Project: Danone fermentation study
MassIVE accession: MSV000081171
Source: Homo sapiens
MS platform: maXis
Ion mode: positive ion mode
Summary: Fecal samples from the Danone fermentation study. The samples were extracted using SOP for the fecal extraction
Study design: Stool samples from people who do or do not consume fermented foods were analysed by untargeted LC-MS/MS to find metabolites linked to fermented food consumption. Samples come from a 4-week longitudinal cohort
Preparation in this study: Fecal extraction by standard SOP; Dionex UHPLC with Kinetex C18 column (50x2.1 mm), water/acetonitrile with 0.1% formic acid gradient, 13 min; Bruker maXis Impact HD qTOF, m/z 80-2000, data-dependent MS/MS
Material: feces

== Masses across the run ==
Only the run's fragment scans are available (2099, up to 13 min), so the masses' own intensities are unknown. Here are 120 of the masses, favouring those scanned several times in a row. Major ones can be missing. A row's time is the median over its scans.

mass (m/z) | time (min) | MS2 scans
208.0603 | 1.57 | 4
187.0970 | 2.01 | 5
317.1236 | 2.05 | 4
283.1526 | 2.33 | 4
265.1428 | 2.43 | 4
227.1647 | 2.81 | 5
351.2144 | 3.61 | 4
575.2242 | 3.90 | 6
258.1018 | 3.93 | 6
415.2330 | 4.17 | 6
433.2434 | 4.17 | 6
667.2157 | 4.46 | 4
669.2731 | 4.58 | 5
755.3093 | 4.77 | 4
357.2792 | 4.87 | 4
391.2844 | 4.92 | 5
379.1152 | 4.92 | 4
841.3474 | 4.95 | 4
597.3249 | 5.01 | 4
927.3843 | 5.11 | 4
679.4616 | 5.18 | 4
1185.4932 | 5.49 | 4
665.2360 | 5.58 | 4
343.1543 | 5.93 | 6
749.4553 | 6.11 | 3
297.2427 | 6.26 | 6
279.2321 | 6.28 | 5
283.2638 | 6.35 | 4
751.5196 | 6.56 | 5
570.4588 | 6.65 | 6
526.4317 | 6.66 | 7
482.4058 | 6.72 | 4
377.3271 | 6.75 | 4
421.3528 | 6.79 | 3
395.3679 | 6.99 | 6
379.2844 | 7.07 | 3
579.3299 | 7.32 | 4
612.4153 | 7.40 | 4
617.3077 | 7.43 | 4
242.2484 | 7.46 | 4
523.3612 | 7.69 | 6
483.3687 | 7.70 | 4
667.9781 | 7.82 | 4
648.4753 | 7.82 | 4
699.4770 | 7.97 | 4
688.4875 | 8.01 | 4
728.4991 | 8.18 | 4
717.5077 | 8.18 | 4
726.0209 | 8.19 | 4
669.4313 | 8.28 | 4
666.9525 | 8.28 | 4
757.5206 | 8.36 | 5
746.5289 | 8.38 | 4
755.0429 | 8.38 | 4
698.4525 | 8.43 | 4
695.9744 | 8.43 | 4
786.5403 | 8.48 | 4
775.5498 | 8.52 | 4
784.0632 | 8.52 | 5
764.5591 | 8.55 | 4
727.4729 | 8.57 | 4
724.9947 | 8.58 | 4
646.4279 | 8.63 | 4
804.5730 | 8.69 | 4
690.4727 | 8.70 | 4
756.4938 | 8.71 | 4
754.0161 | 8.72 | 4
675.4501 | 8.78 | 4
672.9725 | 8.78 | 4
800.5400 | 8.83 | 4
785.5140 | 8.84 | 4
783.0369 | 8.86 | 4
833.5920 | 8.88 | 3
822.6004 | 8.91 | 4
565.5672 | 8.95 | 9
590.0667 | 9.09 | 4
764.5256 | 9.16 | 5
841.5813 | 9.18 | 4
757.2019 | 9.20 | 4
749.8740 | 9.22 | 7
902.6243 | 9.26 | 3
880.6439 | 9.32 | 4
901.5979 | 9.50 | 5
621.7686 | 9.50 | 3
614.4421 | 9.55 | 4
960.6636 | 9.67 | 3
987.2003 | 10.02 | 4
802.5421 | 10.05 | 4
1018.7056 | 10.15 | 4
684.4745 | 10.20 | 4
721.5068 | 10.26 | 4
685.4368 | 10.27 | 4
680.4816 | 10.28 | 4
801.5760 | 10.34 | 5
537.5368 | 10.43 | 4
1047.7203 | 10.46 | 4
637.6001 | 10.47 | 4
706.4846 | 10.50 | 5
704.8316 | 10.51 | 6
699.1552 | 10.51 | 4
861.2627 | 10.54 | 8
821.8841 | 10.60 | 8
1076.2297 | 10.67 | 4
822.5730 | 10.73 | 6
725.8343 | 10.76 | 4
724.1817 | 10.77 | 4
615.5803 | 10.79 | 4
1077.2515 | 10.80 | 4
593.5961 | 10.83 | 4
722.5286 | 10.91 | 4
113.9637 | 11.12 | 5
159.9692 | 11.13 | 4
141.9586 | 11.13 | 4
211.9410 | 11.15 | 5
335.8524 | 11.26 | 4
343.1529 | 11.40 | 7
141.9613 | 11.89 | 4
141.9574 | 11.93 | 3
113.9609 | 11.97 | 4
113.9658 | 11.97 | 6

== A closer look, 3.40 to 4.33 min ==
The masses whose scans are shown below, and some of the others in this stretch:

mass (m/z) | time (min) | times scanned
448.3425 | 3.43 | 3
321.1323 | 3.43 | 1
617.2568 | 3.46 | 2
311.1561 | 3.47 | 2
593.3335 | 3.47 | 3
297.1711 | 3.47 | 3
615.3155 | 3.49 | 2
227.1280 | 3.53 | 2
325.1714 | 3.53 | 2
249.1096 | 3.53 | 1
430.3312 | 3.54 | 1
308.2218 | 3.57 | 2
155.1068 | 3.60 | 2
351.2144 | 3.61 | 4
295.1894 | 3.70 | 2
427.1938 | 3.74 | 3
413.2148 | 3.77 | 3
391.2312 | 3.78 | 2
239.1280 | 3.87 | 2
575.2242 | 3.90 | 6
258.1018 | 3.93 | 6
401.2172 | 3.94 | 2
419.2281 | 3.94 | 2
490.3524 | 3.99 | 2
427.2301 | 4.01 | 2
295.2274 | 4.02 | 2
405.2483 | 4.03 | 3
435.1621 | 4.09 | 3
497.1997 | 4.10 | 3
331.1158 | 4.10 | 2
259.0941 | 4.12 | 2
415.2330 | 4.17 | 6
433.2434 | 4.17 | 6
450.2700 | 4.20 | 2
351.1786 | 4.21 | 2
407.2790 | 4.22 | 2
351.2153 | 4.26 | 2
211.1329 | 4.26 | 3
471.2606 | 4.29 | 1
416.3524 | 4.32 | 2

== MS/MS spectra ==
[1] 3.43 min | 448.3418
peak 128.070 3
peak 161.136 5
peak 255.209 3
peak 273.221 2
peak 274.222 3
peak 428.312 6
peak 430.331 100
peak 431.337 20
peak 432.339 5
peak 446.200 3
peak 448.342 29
The ion is C27H46NO4+. This scan alone may not settle the call.
Peak assignments: 430.331: C27H44NO3+ (H2O lost); 448.342: precursor

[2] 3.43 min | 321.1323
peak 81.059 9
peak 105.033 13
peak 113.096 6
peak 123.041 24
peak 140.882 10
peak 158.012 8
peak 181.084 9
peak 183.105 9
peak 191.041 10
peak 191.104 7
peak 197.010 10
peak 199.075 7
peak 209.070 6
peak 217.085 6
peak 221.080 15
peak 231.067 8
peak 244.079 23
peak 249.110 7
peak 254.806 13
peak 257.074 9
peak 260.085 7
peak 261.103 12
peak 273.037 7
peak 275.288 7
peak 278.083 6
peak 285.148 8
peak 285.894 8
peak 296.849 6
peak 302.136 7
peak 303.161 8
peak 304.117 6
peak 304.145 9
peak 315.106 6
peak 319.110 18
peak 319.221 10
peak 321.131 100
Best ion formula, uncertain: C15H22NaO6+. This scan alone may not settle the call.

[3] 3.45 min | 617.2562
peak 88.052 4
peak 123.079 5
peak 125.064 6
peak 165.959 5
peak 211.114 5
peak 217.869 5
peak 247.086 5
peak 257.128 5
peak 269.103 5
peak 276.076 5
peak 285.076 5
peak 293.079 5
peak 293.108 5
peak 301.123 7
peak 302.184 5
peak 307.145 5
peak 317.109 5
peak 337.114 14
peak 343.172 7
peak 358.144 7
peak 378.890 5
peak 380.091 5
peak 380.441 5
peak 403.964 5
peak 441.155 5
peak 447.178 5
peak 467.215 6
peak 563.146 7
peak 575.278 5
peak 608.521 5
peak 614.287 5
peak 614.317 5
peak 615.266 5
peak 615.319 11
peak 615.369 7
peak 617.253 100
Best ion formula, uncertain: C30H42NaO12+. This scan alone may not settle the call.

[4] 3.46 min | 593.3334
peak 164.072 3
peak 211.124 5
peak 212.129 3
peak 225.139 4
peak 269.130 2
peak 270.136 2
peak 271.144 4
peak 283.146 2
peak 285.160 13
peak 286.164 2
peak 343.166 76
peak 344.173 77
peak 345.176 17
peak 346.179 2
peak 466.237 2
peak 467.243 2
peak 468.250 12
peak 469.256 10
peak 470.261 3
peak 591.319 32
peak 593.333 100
Likely formula C33H44N4O6 ([M+H]+, ion C33H45N4O6+). Likely class: Tetrapyrroles and derivatives.
Peak assignments: 211.124: C14H15N2+; 225.139: C15H17N2+; 271.144: C16H19N2O2+; 285.160: C17H21N2O2+; 343.166: C19H23N2O4+; 344.173: C19H24N2O4+•; 468.250: C26H34N3O5+; 469.256: C28H37O6+; 593.333: precursor
Candidates for C33H44N4O6 [M+H]+, with the chance of each: CCC1=C(C)C(=O)NC1CC1=NC(=Cc2[nH]c(CC3NC(=O)C(CC)C3C)c(C)c2CCC(=O)O)C(CCC(=O)O)=C1C (in silico): 12%; CCC=C(C)C(Cc1[nH]c(C=C2N=C(CC3NC(=O)C(C)=C3CC)C(C)=C2CCC(=O)O)c(CCC(=O)O)c1C)NC=O: 4%; none of these: 84%

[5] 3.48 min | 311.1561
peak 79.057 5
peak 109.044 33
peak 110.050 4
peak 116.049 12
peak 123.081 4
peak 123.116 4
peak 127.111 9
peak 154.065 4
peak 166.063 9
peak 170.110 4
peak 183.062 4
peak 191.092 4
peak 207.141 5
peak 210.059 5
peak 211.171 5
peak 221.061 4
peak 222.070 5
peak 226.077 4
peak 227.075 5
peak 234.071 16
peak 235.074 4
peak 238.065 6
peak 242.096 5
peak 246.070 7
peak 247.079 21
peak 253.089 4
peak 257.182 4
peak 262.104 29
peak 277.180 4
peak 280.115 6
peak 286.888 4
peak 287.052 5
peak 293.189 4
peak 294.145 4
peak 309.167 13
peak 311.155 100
Tentatively N-desmethyl-citalopram, CNCCCC1(c2ccc(F)cc2)OCc2cc(C#N)ccc21 (C19H19FN2O, [M+H]+).

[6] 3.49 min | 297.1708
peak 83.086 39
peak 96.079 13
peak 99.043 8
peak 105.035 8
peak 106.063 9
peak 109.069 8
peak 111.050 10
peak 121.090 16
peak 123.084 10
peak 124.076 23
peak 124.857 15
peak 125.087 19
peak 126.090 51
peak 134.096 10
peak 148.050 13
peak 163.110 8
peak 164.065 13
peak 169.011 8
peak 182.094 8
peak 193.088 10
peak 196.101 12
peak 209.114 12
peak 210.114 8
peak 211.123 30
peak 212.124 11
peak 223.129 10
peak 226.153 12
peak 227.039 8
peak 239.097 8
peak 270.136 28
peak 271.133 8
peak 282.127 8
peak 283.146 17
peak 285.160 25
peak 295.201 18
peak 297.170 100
Low-mass fragments fit 134.096 C9H12N+, 124.076 C7H10NO+, 83.086 C6H11+. No formula scored well. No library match.

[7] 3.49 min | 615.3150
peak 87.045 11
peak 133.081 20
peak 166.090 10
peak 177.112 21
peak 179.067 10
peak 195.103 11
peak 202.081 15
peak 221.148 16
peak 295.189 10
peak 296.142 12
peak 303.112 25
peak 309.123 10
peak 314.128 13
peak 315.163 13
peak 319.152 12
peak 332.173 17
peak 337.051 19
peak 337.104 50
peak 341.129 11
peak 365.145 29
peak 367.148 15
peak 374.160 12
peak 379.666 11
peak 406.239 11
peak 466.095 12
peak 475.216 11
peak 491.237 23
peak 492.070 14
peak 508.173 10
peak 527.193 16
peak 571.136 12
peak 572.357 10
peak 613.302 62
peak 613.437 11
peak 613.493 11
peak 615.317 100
Appears at about the same time as scan 4, and the two masses fit one molecule, C33H44N4O6, as [M+H]+ there and [M+Na]+ here. The ion is then C33H44N4NaO6+.
Peak assignments: 87.045: C4H7O2+; 179.067: C8H12NaO3+; 195.103: C14H13N+•; 315.163: C11H24N4NaO5+; 332.173: C19H23N3NaO+; 341.129: C22H17N2O2+; 367.148: C18H22N3NaO4+•; 374.160: C20H24NO6+; 406.239: C26H32NO3+; 491.237: C26H34N3NaO5+•; 615.317: precursor
Candidates for C33H44N4O6 [M+Na]+, with the chance of each: Urobilinogen, CCC1=C(C)C(Cc2[nH]c(Cc3[nH]c(CC4NC(=O)C(C)=C4CC)c(C)c3CCC(=O)O)c(CCC(=O)O)c2C)NC1=O: 34%; none of these: 66%

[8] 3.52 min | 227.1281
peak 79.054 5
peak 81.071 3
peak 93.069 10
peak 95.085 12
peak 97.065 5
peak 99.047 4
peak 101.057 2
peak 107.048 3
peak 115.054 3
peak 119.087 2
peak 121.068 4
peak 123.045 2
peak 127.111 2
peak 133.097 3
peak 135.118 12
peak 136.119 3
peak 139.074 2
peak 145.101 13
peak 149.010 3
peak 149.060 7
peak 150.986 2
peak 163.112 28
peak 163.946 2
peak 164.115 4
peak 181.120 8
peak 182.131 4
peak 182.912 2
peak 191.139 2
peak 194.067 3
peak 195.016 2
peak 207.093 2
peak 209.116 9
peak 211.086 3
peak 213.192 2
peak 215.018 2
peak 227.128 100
Likely formula C12H18O4 ([M+H]+, ion C12H19O4+). This scan alone may not settle the call.
Peak assignments: 79.054: C6H7+; 81.071: C6H9+; 95.085: C7H11+; 97.065: C6H9O+; 115.054: C9H7+; 123.045: C7H7O2+; 127.111: C8H15O+; 139.074: C8H11O2+ (C4H8O2 lost); 145.101: C11H13+; 149.060: C9H9O2+; 163.112: C11H15O+ (CH2O2 + H2O lost); 227.128: precursor

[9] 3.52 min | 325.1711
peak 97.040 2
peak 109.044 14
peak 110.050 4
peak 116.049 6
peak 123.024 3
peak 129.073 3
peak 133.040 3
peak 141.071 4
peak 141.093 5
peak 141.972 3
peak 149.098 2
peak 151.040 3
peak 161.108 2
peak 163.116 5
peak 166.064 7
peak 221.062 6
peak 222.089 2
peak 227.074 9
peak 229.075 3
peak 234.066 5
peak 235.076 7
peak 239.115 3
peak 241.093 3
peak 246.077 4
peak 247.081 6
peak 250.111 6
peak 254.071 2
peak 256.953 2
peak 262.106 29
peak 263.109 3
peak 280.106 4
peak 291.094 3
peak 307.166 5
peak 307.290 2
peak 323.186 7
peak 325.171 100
The ion is C20H22FN2O+.

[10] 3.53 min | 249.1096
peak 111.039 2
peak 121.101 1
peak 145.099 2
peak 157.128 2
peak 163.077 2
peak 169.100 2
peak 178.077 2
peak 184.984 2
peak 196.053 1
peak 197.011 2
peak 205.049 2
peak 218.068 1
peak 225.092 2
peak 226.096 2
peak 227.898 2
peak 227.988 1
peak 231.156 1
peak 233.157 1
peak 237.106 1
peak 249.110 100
Appears at about the same time as scan 8, and together they fit one molecule, C12H18O4, as [M+H]+ there and [M+Na]+ here. The ion is then C12H18NaO4+.

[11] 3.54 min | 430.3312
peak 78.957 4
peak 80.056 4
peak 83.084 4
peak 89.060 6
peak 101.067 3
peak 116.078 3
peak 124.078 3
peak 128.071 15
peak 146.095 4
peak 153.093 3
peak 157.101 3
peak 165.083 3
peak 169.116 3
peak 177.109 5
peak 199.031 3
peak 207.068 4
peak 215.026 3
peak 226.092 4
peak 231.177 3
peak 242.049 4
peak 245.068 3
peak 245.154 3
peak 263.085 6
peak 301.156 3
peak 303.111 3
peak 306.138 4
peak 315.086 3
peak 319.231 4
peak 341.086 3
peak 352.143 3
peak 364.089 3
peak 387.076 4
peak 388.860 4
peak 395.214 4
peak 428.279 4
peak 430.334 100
Best ion formula, uncertain: C27H44NO3+.

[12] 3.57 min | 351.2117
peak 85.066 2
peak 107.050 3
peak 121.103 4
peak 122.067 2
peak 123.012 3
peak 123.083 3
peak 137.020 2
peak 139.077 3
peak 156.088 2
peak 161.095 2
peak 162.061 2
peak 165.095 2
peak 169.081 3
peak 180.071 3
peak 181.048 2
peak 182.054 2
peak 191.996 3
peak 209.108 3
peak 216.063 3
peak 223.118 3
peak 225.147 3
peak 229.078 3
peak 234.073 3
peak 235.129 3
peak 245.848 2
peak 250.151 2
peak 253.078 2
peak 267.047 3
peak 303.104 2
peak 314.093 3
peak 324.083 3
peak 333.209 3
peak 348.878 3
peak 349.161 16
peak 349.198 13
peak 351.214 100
Best ion formula, uncertain: C18H32NaO5+. This scan alone may not settle the call.

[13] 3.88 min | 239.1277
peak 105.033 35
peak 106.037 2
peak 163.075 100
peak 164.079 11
Likely formula C13H18O4 ([M+H]+, ion C13H19O4+). Likely class: Benzene and substituted derivatives.
Peak assignments: 105.033: C7H5O+; 163.075: C10H11O2+ (C3H8O2 lost)

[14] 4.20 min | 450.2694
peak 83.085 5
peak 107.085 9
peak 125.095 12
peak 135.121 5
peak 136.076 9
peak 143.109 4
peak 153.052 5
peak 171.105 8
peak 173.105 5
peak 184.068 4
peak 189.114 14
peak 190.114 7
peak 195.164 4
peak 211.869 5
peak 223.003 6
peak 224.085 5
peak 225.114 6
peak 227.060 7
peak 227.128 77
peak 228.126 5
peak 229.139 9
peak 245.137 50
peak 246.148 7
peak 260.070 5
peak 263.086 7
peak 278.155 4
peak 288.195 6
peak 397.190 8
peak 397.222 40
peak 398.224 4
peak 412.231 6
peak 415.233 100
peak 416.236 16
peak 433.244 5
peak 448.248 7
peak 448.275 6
Best ion formula, uncertain: C21H40NO9+.
Peak assignments: 83.085: C6H11+; 107.085: C8H11+; 227.128: C12H19O4+; 246.148: C15H20NO2+; 288.195: C18H26NO2+; 397.222: C21H33O7+ (2 H2O + NH3 lost); 415.233: C21H35O8+ (H2O + NH3 lost); 433.244: C21H37O9+ (NH3 lost)

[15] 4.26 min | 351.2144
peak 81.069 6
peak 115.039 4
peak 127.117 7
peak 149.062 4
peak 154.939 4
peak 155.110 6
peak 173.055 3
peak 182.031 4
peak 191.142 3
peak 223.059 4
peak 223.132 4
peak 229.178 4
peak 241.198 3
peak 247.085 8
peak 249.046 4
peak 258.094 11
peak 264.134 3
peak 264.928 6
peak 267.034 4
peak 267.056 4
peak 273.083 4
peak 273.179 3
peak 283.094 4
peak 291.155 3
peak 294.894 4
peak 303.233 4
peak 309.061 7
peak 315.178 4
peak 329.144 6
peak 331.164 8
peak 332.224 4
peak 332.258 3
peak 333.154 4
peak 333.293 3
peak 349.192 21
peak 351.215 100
Best ion formula, uncertain: C20H31O5+. This scan alone may not settle the call.

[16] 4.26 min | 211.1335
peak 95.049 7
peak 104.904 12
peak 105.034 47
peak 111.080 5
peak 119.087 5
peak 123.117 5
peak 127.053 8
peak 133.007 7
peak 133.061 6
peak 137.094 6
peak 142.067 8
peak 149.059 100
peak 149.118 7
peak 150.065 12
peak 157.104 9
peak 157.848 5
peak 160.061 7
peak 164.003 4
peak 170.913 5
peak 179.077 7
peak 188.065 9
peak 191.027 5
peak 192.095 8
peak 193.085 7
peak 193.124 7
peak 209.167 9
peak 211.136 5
Likely formula C12H18O3 ([M+H]+, ion C12H19O3+). This scan alone may not settle the call.
Peak assignments: 95.049: C6H7O+; 105.034: C7H5O+; 111.080: C7H11O+; 123.117: C9H15+ (C3H4O3 lost); 149.059: C9H9O2+

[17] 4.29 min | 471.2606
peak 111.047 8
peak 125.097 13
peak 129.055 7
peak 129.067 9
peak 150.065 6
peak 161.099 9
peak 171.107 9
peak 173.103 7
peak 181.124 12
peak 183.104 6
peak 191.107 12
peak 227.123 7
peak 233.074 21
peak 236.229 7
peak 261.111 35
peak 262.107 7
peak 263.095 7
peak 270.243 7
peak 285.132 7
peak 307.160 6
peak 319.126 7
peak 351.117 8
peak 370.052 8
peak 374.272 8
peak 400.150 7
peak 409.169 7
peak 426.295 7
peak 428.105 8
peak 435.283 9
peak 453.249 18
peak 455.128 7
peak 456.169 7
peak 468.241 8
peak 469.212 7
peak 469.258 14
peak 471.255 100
Neutral losses: H2O to 453.249, HCl to 435.283. Low-mass fragments fit 173.103 C6H13N4O2+, 125.097 C8H13O+. No formula scored well. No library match.

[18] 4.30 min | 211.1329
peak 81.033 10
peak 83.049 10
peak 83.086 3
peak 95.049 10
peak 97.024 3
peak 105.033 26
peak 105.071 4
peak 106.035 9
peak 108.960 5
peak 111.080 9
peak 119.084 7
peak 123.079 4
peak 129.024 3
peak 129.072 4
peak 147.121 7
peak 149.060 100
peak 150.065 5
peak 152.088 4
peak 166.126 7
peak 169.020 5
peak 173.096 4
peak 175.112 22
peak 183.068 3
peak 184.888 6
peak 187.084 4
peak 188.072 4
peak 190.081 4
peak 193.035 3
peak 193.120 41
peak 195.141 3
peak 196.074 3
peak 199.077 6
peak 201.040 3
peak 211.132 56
The ion is C12H19O3+.
Peak assignments: 81.033: C5H5O+; 83.049: C5H7O+; 95.049: C6H7O+; 105.033: C7H5O+; 111.080: C7H11O+; 149.060: C9H9O2+; 175.112: C12H15O+ (2 H2O lost); 211.132: precursor

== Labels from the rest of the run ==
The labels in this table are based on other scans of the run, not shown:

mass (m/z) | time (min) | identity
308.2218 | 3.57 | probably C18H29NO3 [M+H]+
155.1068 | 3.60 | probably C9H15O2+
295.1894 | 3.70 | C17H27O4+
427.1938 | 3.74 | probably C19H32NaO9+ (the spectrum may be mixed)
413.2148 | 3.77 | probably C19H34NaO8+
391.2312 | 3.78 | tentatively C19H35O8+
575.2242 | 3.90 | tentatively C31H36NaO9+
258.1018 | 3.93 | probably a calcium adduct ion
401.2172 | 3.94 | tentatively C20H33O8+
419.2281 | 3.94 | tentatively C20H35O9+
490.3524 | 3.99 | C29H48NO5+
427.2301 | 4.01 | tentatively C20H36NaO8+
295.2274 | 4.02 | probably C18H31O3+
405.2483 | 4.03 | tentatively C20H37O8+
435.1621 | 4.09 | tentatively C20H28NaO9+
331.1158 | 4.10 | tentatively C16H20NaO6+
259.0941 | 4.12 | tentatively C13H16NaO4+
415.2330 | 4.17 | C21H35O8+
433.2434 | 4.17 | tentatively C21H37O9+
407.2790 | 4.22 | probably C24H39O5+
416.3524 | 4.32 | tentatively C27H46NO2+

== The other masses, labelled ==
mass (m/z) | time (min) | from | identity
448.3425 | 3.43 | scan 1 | probably C27H46NO4+
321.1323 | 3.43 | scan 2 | tentatively C15H22NaO6+
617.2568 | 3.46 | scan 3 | tentatively C30H42NaO12+
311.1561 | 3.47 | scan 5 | tentatively N-desmethyl-citalopram, C19H19FN2O [M+H]+
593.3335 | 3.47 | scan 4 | probably C33H44N4O6 [M+H]+
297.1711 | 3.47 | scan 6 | unlabelled
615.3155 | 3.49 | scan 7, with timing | probably [M+Na]+ of the molecule that gives 593.3335 (C33H44N4O6)
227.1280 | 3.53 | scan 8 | probably C12H18O4 [M+H]+
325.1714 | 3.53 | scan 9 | probably C20H22FN2O+
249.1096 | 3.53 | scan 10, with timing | probably [M+Na]+ of the molecule that gives 227.1280 (C12H18O4)
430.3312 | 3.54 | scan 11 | tentatively C27H44NO3+
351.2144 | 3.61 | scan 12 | tentatively C18H32NaO5+
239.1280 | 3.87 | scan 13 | probably C13H18O4 [M+H]+
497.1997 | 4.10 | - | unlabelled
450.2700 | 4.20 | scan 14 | tentatively C21H40NO9+
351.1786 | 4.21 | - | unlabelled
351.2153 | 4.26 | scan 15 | tentatively C20H31O5+
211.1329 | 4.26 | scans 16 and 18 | probably C12H18O3 [M+H]+
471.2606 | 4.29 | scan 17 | unlabelled

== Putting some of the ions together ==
- At 3.47 min, 2 masses probably come from one molecule, C33H44N4O6: 593.3335 [M+H]+ and 615.3155 [M+Na]+.
- At 3.53 min, 2 masses probably come from one molecule, C12H18O4: 227.1280 [M+H]+ and 249.1096 [M+Na]+.